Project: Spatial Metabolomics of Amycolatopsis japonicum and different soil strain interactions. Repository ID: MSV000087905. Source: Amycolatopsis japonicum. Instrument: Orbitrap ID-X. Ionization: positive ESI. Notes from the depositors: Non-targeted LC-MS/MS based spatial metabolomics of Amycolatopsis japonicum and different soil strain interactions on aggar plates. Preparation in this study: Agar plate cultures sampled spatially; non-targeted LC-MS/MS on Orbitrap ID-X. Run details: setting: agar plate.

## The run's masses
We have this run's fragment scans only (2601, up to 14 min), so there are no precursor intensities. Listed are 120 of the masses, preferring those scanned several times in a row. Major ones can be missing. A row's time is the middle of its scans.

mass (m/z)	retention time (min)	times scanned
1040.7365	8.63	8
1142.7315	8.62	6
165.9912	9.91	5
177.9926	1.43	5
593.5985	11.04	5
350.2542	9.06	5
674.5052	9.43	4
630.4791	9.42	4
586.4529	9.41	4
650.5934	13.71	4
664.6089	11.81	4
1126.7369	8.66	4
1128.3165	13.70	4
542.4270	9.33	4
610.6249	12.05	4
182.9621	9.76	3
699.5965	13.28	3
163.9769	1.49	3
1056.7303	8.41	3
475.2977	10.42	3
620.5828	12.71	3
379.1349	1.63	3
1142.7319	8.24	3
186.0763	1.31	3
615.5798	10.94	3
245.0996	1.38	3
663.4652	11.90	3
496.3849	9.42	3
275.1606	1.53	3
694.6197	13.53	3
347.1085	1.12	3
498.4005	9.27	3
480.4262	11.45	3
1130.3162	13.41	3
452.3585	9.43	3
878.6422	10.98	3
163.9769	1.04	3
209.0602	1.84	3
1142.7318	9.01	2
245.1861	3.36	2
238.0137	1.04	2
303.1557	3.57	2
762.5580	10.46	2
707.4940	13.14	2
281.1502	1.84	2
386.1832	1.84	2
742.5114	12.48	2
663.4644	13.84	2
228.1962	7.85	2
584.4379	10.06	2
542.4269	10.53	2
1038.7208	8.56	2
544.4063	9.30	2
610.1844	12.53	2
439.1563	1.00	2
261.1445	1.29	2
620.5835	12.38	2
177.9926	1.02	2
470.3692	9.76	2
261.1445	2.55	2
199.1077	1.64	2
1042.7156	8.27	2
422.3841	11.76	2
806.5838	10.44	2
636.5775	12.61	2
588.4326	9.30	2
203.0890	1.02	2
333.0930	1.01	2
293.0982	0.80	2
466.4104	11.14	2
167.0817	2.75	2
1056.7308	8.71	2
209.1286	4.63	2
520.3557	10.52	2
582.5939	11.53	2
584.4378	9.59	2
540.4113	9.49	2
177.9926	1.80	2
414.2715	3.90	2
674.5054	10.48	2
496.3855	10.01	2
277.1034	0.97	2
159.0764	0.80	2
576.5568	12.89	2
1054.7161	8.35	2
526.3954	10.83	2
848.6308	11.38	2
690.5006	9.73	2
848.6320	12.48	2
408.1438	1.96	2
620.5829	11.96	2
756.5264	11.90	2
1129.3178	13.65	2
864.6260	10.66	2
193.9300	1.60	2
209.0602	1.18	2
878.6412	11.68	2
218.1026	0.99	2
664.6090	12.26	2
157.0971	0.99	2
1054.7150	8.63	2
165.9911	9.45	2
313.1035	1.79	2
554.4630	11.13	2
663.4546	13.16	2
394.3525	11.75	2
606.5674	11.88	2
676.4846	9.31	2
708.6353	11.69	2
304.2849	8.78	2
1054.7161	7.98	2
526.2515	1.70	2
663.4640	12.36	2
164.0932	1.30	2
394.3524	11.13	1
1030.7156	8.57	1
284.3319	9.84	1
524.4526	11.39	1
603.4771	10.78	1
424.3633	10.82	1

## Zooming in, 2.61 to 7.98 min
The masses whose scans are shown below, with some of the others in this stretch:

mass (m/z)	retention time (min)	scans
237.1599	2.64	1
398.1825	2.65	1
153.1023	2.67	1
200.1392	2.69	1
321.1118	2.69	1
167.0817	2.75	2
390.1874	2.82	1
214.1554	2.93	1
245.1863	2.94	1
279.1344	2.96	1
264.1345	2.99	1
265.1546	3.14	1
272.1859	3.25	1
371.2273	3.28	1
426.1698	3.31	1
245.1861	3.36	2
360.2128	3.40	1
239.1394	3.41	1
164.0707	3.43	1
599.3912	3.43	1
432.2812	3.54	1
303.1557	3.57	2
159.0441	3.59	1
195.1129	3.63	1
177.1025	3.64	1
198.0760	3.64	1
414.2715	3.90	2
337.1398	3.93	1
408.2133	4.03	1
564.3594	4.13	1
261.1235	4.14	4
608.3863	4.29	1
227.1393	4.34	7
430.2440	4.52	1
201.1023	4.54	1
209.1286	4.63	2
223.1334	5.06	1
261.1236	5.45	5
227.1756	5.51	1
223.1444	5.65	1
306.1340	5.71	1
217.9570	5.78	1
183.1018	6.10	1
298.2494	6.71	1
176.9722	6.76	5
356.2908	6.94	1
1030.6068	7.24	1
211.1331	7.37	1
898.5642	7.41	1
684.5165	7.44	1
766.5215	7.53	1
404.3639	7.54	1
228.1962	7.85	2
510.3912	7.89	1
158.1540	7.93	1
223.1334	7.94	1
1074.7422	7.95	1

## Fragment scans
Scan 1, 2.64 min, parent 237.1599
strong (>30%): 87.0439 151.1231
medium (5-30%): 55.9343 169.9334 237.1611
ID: Tentative composition C13H21N2O2+.
Fragment ions: m/z 87.0439 C4H7O2+ | m/z 151.1231 C9H15N2+ (C4H6O2 lost) | m/z 237.1611 precursor

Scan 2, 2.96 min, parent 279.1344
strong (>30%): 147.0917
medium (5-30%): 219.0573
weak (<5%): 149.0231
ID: [M+H]+ of C14H18N2O4, probably alpha-ribazole, Cc1cc2ncn(C3OC(CO)C(O)C3O)c2cc1C.
Fragment ions: m/z 147.0917 C9H11N2+ | m/z 149.0231 C8H5O3+
Possible structures for C14H18N2O4 [M+H]+ (probability): alpha-ribazole, Cc1cc2ncn(C3OC(CO)C(O)C3O)c2cc1C 79% | something else 21%

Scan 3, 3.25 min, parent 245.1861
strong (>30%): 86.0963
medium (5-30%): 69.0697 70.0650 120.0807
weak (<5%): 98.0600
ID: Tentatively H-Leu-Ile-OH, CCC(C)C(NC(=O)C(N)CC(C)C)C(=O)O or a related isomer (C12H24N2O3, [M+H]+). Likely class: Carboxylic acids and derivatives.
Fragment ions: m/z 69.0697 C5H9+ | m/z 70.0650 C4H8N+ | m/z 86.0963 C5H12N+ | m/z 98.0600 C5H8NO+ | m/z 120.0807 C8H10N+

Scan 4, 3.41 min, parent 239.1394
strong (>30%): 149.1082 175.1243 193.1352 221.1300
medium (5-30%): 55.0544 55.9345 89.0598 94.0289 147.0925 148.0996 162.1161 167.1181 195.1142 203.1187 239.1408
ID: Ion formula C12H19N2O3+; adduct and structure open. This scan alone may not settle the call.

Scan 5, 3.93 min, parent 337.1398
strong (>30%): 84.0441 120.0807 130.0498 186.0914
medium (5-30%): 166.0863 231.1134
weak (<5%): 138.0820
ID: Likely formula C16H20N2O6 ([M+H]+, ion C16H21N2O6+).
Fragment ions: m/z 84.0441 C4H6NO+ | m/z 120.0807 C8H10N+ | m/z 130.0498 C5H8NO3+ | m/z 166.0863 C9H12NO2+ | m/z 186.0914 C12H12NO+ | m/z 231.1134 C13H15N2O2+
Possible structures for C16H20N2O6 [M+H]+ (probability): CC(=O)NC(CCC(=O)NC(Cc1ccccc1)C(=O)O)C(=O)O (in silico) 19% | something else 81%

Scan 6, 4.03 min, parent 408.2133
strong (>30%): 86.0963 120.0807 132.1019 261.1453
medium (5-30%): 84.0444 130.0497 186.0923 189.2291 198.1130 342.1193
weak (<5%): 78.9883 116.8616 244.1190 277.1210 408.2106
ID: Likely formula C20H29N3O6 ([M+H]+, ion C20H30N3O6+). Likely class: Carboxylic acids and derivatives.
Fragment ions: m/z 84.0444 C4H6NO+ | m/z 86.0963 C5H12N+ | m/z 120.0807 C8H10N+ | m/z 130.0497 C5H8NO3+ | m/z 132.1019 C6H14NO2+ | m/z 198.1130 C10H16NO3+ | m/z 408.2106 precursor
Possible structures for C20H29N3O6 [M+H]+ (probability): CC(C)CC(NC(=O)CCC(NC(=O)C(N)Cc1ccccc1)C(=O)O)C(=O)O (in silico) 16% | something else 84%

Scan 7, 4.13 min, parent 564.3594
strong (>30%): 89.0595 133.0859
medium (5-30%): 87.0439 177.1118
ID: Level 3: C24H50O13 | [M+NH4]+ | dodecaethylene glycol or isomer | OCCOCCOCCOCCOCCOCCOCCOCCOCCOCCOCCOCCO.
Fragment ions: m/z 87.0439 C4H7O2+ | m/z 89.0595 C4H9O2+ | m/z 177.1118 C8H17O4+

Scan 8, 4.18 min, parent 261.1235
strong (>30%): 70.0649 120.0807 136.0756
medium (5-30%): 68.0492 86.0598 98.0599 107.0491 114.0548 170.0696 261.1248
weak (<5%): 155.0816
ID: Ion formula C14H17N2O3+; adduct and structure open. Likely class: Carboxylic acids and derivatives.
Fragment ions: m/z 68.0492 C4H6N+ | m/z 70.0649 C4H8N+ | m/z 86.0598 C4H8NO+ | m/z 98.0599 C5H8NO+ | m/z 107.0491 C7H7O+ | m/z 114.0548 C5H8NO2+ | m/z 120.0807 C8H10N+ | m/z 136.0756 C8H10NO+ | m/z 155.0816 C7H11N2O2+ | m/z 261.1248 precursor

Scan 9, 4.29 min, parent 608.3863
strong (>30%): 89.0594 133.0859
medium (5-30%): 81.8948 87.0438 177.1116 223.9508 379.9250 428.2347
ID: C26H54O14, seen as [M+NH4]+; assigned to HO-PEG13-OH, OCCOCCOCCOCCOCCOCCOCCOCCOCCOCCOCCOCCOCCO.
Fragment ions: m/z 87.0438 C4H7O2+ | m/z 89.0594 C4H9O2+ | m/z 177.1116 C8H17O4+
Possible structures for C26H54O14 [M+NH4]+ (probability): HO-PEG13-OH, OCCOCCOCCOCCOCCOCCOCCOCCOCCOCCOCCOCCOCCO 96% | something else 4%

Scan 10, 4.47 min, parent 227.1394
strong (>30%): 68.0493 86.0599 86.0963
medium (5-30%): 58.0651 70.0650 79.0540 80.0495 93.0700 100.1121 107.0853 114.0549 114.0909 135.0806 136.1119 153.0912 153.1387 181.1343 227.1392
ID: Likely formula C11H18N2O3 ([M+H]+, ion C11H19N2O3+).
Fragment ions: m/z 58.0651 C3H8N+ | m/z 68.0493 C4H6N+ | m/z 70.0650 C4H8N+ | m/z 79.0540 C6H7+ | m/z 80.0495 C5H6N+ | m/z 86.0599 C4H8NO+ | m/z 86.0963 C5H12N+ | m/z 93.0700 C7H9+ | m/z 100.1121 C6H14N+ | m/z 107.0853 C8H11+ | m/z 114.0549 C5H8NO2+ | m/z 114.0909 C6H12NO+ | m/z 135.0806 C9H11O+ (C2H8N2O2 lost) | m/z 136.1119 C9H14N+ (C2H5NO3 lost) | m/z 153.0912 C9H13O2+ (C2H6N2O lost) | m/z 153.1387 C9H17N2+ (C2H2O3 lost) | m/z 227.1392 precursor
Possible structures for C11H18N2O3 [M+H]+ (probability): CC(C)CC1NC(=O)C2C(O)CCN2C1=O 11% | something else 89%

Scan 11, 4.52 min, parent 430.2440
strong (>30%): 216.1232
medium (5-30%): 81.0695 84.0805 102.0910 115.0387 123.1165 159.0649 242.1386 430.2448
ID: Ion formula C21H36NO8+; adduct and structure open.
Fragment ions: m/z 81.0695 C6H9+ | m/z 84.0805 C5H10N+ | m/z 102.0910 C5H12NO+ | m/z 115.0387 C5H7O3+ | m/z 123.1165 C9H15+ | m/z 159.0649 C7H11O4+ | m/z 216.1232 C10H18NO4+ | m/z 242.1386 C12H20NO4+ | m/z 430.2448 precursor

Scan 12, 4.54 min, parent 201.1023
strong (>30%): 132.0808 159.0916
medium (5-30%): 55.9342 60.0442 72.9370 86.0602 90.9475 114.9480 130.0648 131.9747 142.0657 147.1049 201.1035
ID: Ion formula C12H13N2O+; adduct and structure open.
Fragment ions: m/z 60.0442 C2H6NO+ | m/z 86.0602 C4H8NO+ | m/z 130.0648 C9H8N+ (C3H5NO lost) | m/z 132.0808 C9H10N+ (C3H3NO lost) | m/z 142.0657 C10H8N+ (C2H5NO lost) | m/z 159.0916 C10H11N2+ (C2H2O lost) | m/z 201.1035 precursor

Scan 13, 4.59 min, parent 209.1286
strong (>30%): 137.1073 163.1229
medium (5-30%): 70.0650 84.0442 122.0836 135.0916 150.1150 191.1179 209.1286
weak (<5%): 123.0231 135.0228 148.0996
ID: Ion formula C11H17N2O2+; adduct and structure open.
Fragment ions: m/z 70.0650 C4H8N+ | m/z 84.0442 C4H6NO+ | m/z 135.0916 C8H11N2+ (C3H6O2 lost) | m/z 137.1073 C8H13N2+ (C3H4O2 lost) | m/z 163.1229 C10H15N2+ (CH2O2 lost) | m/z 191.1179 C11H15N2O+ (H2O lost) | m/z 209.1286 precursor

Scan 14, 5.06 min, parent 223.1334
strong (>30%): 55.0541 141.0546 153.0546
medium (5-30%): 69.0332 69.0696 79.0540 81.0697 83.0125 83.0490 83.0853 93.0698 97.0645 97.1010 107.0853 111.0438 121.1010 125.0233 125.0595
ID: Ion formula C13H19O3+; adduct and structure open.
Fragment ions: m/z 55.0541 C4H7+ | m/z 69.0332 C4H5O+ | m/z 69.0696 C5H9+ | m/z 79.0540 C6H7+ | m/z 81.0697 C6H9+ | m/z 83.0125 C4H3O2+ | m/z 83.0490 C5H7O+ | m/z 83.0853 C6H11+ | m/z 93.0698 C7H9+ | m/z 97.0645 C6H9O+ | m/z 97.1010 C7H13+ | m/z 107.0853 C8H11+ | m/z 111.0438 C6H7O2+ | m/z 121.1010 C9H13+ | m/z 125.0233 C6H5O3+ (C7H14 lost) | m/z 125.0595 C7H9O2+ (C6H10O lost) | m/z 141.0546 C7H9O3+ (C6H10 lost) | m/z 153.0546 C8H9O3+ (C5H10 lost)

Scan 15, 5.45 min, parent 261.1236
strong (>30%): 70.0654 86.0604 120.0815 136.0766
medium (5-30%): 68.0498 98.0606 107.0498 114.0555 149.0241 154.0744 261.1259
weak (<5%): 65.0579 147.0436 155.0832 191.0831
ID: Tentatively cyclo(tyrosyl-prolyl), O=C1NC(Cc2ccc(O)cc2)C(=O)N2CCCC12 or a related isomer (C14H16N2O3, [M+H]+). This spectrum alone may not be enough to confirm it.
Fragment ions: m/z 68.0498 C4H6N+ | m/z 70.0654 C4H8N+ | m/z 86.0604 C4H8NO+ | m/z 98.0606 C5H8NO+ | m/z 107.0498 C7H7O+ | m/z 114.0555 C5H8NO2+ | m/z 120.0815 C8H10N+ | m/z 147.0436 C9H7O2+ | m/z 261.1259 precursor

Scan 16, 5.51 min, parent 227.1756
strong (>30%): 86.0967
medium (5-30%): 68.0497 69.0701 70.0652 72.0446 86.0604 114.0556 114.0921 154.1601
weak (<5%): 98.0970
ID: Likely formula C12H22N2O2 ([M+H]+, ion C12H23N2O2+).
Fragment ions: m/z 68.0497 C4H6N+ | m/z 69.0701 C5H9+ | m/z 70.0652 C4H8N+ | m/z 72.0446 C3H6NO+ | m/z 86.0604 C4H8NO+ | m/z 86.0967 C5H12N+ | m/z 98.0970 C6H12N+ | m/z 114.0556 C5H8NO2+ | m/z 114.0921 C6H12NO+
Possible structures for C12H22N2O2 [M+H]+ (probability): Cyclo(L-leucyl-leucyl), CC(C)CC1NC(=O)C(CC(C)C)NC1=O 48% | Cyclo-(Leu-Ile), CCC(C)C1N=C(O)C(CC(C)C)N=C1O 4% | something else 48%

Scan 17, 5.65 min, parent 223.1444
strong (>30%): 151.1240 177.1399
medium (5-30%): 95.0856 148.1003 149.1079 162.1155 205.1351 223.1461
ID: Tentative composition C12H19N2O2+. This spectrum alone may not be enough to confirm it.

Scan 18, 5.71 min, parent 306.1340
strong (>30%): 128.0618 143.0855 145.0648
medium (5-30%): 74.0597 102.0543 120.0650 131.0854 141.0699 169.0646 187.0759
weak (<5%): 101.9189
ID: Likely formula C16H19NO5 ([M+H]+, ion C16H20NO5+).
Fragment ions: m/z 74.0597 C3H8NO+ | m/z 102.0543 C4H8NO2+ | m/z 120.0650 C4H10NO3+ | m/z 128.0618 C10H8+• | m/z 131.0854 C10H11+ | m/z 141.0699 C11H9+ | m/z 143.0855 C11H11+ | m/z 145.0648 C10H9O+ | m/z 169.0646 C12H9O+ | m/z 187.0759 C12H11O2+

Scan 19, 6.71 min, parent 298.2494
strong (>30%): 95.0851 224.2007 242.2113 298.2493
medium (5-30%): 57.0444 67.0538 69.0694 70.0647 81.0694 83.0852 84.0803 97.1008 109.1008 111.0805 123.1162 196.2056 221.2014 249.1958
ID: Likely formula C16H31N3O2 ([M+H]+, ion C16H32N3O2+).
Fragment ions: m/z 57.0444 C2H5N2+ | m/z 67.0538 C5H7+ | m/z 69.0694 C5H9+ | m/z 70.0647 C4H8N+ | m/z 81.0694 C6H9+ | m/z 83.0852 C6H11+ | m/z 84.0803 C5H10N+ | m/z 95.0851 C7H11+ | m/z 97.1008 C7H13+ | m/z 109.1008 C8H13+ | m/z 111.0805 C7H11O+ | m/z 123.1162 C9H15+ | m/z 196.2056 C13H26N+ | m/z 221.2014 C14H25N2+ (C2H7NO2 lost) | m/z 224.2007 C14H26NO+ (C2H6N2O lost) | m/z 242.2113 C14H28NO2+ (C2H4N2 lost) | m/z 249.1958 C15H25N2O+ | m/z 298.2493 precursor

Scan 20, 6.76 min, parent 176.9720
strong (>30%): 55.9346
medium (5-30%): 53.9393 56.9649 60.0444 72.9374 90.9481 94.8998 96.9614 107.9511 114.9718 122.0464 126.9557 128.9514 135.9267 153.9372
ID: Reads as inorganic or metal-containing ion.

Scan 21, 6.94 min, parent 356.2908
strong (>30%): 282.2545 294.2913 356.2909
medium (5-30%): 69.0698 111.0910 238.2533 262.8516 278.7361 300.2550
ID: Likely formula C19H37N3O3 ([M+H]+, ion C19H38N3O3+).

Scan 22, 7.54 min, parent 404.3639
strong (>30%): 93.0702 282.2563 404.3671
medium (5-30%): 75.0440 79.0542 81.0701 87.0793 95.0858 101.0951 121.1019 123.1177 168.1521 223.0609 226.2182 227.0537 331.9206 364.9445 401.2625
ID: By mass alone: 95.0858 C7H11+, 93.0702 C7H9+, 81.0701 C6H9+, 79.0542 C6H7+, 75.0440 C3H7O2+.

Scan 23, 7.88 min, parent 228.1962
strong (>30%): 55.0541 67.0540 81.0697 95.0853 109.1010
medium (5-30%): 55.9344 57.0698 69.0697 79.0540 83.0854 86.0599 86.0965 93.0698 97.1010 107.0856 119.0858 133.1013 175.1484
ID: Ion formula C13H26NO2+; adduct and structure open.
Fragment ions: m/z 55.0541 C4H7+ | m/z 57.0698 C4H9+ | m/z 67.0540 C5H7+ | m/z 69.0697 C5H9+ | m/z 79.0540 C6H7+ | m/z 81.0697 C6H9+ | m/z 83.0854 C6H11+ | m/z 86.0599 C4H8NO+ | m/z 86.0965 C5H12N+ | m/z 93.0698 C7H9+ | m/z 95.0853 C7H11+ | m/z 97.1010 C7H13+ | m/z 107.0856 C8H11+ | m/z 109.1010 C8H13+ | m/z 119.0858 C9H11+ | m/z 175.1484 C13H19+ (2 H2O + NH3 lost)

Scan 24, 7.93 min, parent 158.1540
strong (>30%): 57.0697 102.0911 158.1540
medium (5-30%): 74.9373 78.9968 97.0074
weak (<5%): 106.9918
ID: Likely formula C9H19NO ([M+H]+, ion C9H20NO+).
Fragment ions: m/z 57.0697 C4H9+ | m/z 102.0911 C5H12NO+ (C4H8 lost) | m/z 158.1540 precursor

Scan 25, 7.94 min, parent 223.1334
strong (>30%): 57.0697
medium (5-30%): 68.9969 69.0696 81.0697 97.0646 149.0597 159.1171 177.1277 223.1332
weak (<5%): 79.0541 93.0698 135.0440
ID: Ion formula C13H19O3+; adduct and structure open.
Fragment ions: m/z 57.0697 C4H9+ | m/z 68.9969 C3HO2+ | m/z 69.0696 C5H9+ | m/z 79.0541 C6H7+ | m/z 81.0697 C6H9+ | m/z 93.0698 C7H9+ | m/z 97.0646 C6H9O+ | m/z 135.0440 C8H7O2+ (C5H12O lost) | m/z 149.0597 C9H9O2+ (C4H10O lost) | m/z 159.1171 C12H15+ (CH2O2 + H2O lost) | m/z 177.1277 C12H17O+ (CH2O2 lost) | m/z 223.1332 precursor

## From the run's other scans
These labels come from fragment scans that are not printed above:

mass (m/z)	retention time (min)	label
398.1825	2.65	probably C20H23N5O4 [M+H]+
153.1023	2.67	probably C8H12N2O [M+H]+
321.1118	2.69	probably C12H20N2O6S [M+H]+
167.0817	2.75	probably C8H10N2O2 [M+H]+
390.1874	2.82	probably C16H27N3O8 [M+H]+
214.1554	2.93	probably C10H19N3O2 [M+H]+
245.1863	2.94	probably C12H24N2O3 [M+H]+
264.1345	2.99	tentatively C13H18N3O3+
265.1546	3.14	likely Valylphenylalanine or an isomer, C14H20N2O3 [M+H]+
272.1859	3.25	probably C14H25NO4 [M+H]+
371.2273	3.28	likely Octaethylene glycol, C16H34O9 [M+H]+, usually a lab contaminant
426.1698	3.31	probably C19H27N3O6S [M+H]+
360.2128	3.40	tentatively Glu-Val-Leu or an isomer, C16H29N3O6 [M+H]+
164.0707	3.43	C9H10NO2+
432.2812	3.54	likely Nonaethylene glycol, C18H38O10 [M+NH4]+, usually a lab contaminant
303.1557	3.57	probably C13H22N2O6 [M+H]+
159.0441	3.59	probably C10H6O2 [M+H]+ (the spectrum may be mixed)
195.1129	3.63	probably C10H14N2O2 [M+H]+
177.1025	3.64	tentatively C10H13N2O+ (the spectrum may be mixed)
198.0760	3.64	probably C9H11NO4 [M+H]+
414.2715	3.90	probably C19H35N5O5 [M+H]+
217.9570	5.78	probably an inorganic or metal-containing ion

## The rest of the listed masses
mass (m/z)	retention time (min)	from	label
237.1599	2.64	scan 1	tentatively C13H21N2O2+
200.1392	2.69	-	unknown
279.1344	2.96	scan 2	likely alpha-ribazole, C14H18N2O4 [M+H]+
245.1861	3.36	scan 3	tentatively H-Leu-Ile-OH or an isomer, C12H24N2O3 [M+H]+
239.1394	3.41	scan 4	probably C12H19N2O3+
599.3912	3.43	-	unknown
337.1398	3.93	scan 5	probably C16H20N2O6 [M+H]+
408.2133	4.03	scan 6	probably C20H29N3O6 [M+H]+
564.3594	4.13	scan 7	tentatively dodecaethylene glycol or an isomer, C24H50O13 [M+NH4]+, usually a lab contaminant
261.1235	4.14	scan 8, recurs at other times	C14H17N2O3+ (perhaps background, or a peak's tail)
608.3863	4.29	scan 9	HO-PEG13-OH, C26H54O14 [M+NH4]+, usually a lab contaminant
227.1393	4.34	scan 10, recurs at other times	probably C11H18N2O3 [M+H]+ (perhaps background, or a peak's tail)
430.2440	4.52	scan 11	C21H36NO8+
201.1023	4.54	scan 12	C12H13N2O+
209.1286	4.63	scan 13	C11H17N2O2+
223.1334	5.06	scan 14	C13H19O3+
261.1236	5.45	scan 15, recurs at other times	tentatively cyclo(tyrosyl-prolyl) or an isomer, C14H16N2O3 [M+H]+ (perhaps background, or a peak's tail)
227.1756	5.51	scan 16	probably C12H22N2O2 [M+H]+
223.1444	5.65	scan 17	tentatively C12H19N2O2+
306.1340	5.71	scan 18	probably C16H19NO5 [M+H]+
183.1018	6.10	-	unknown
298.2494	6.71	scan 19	probably C16H31N3O2 [M+H]+
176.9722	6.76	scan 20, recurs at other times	probably an inorganic or metal-containing ion (perhaps background, or a peak's tail)
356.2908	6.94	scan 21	probably C19H37N3O3 [M+H]+
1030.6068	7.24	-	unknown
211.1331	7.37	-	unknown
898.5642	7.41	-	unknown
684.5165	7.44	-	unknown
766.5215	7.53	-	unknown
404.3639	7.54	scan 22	unknown
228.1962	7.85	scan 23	C13H26NO2+
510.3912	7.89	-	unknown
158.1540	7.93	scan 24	probably C9H19NO [M+H]+
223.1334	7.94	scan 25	C13H19O3+
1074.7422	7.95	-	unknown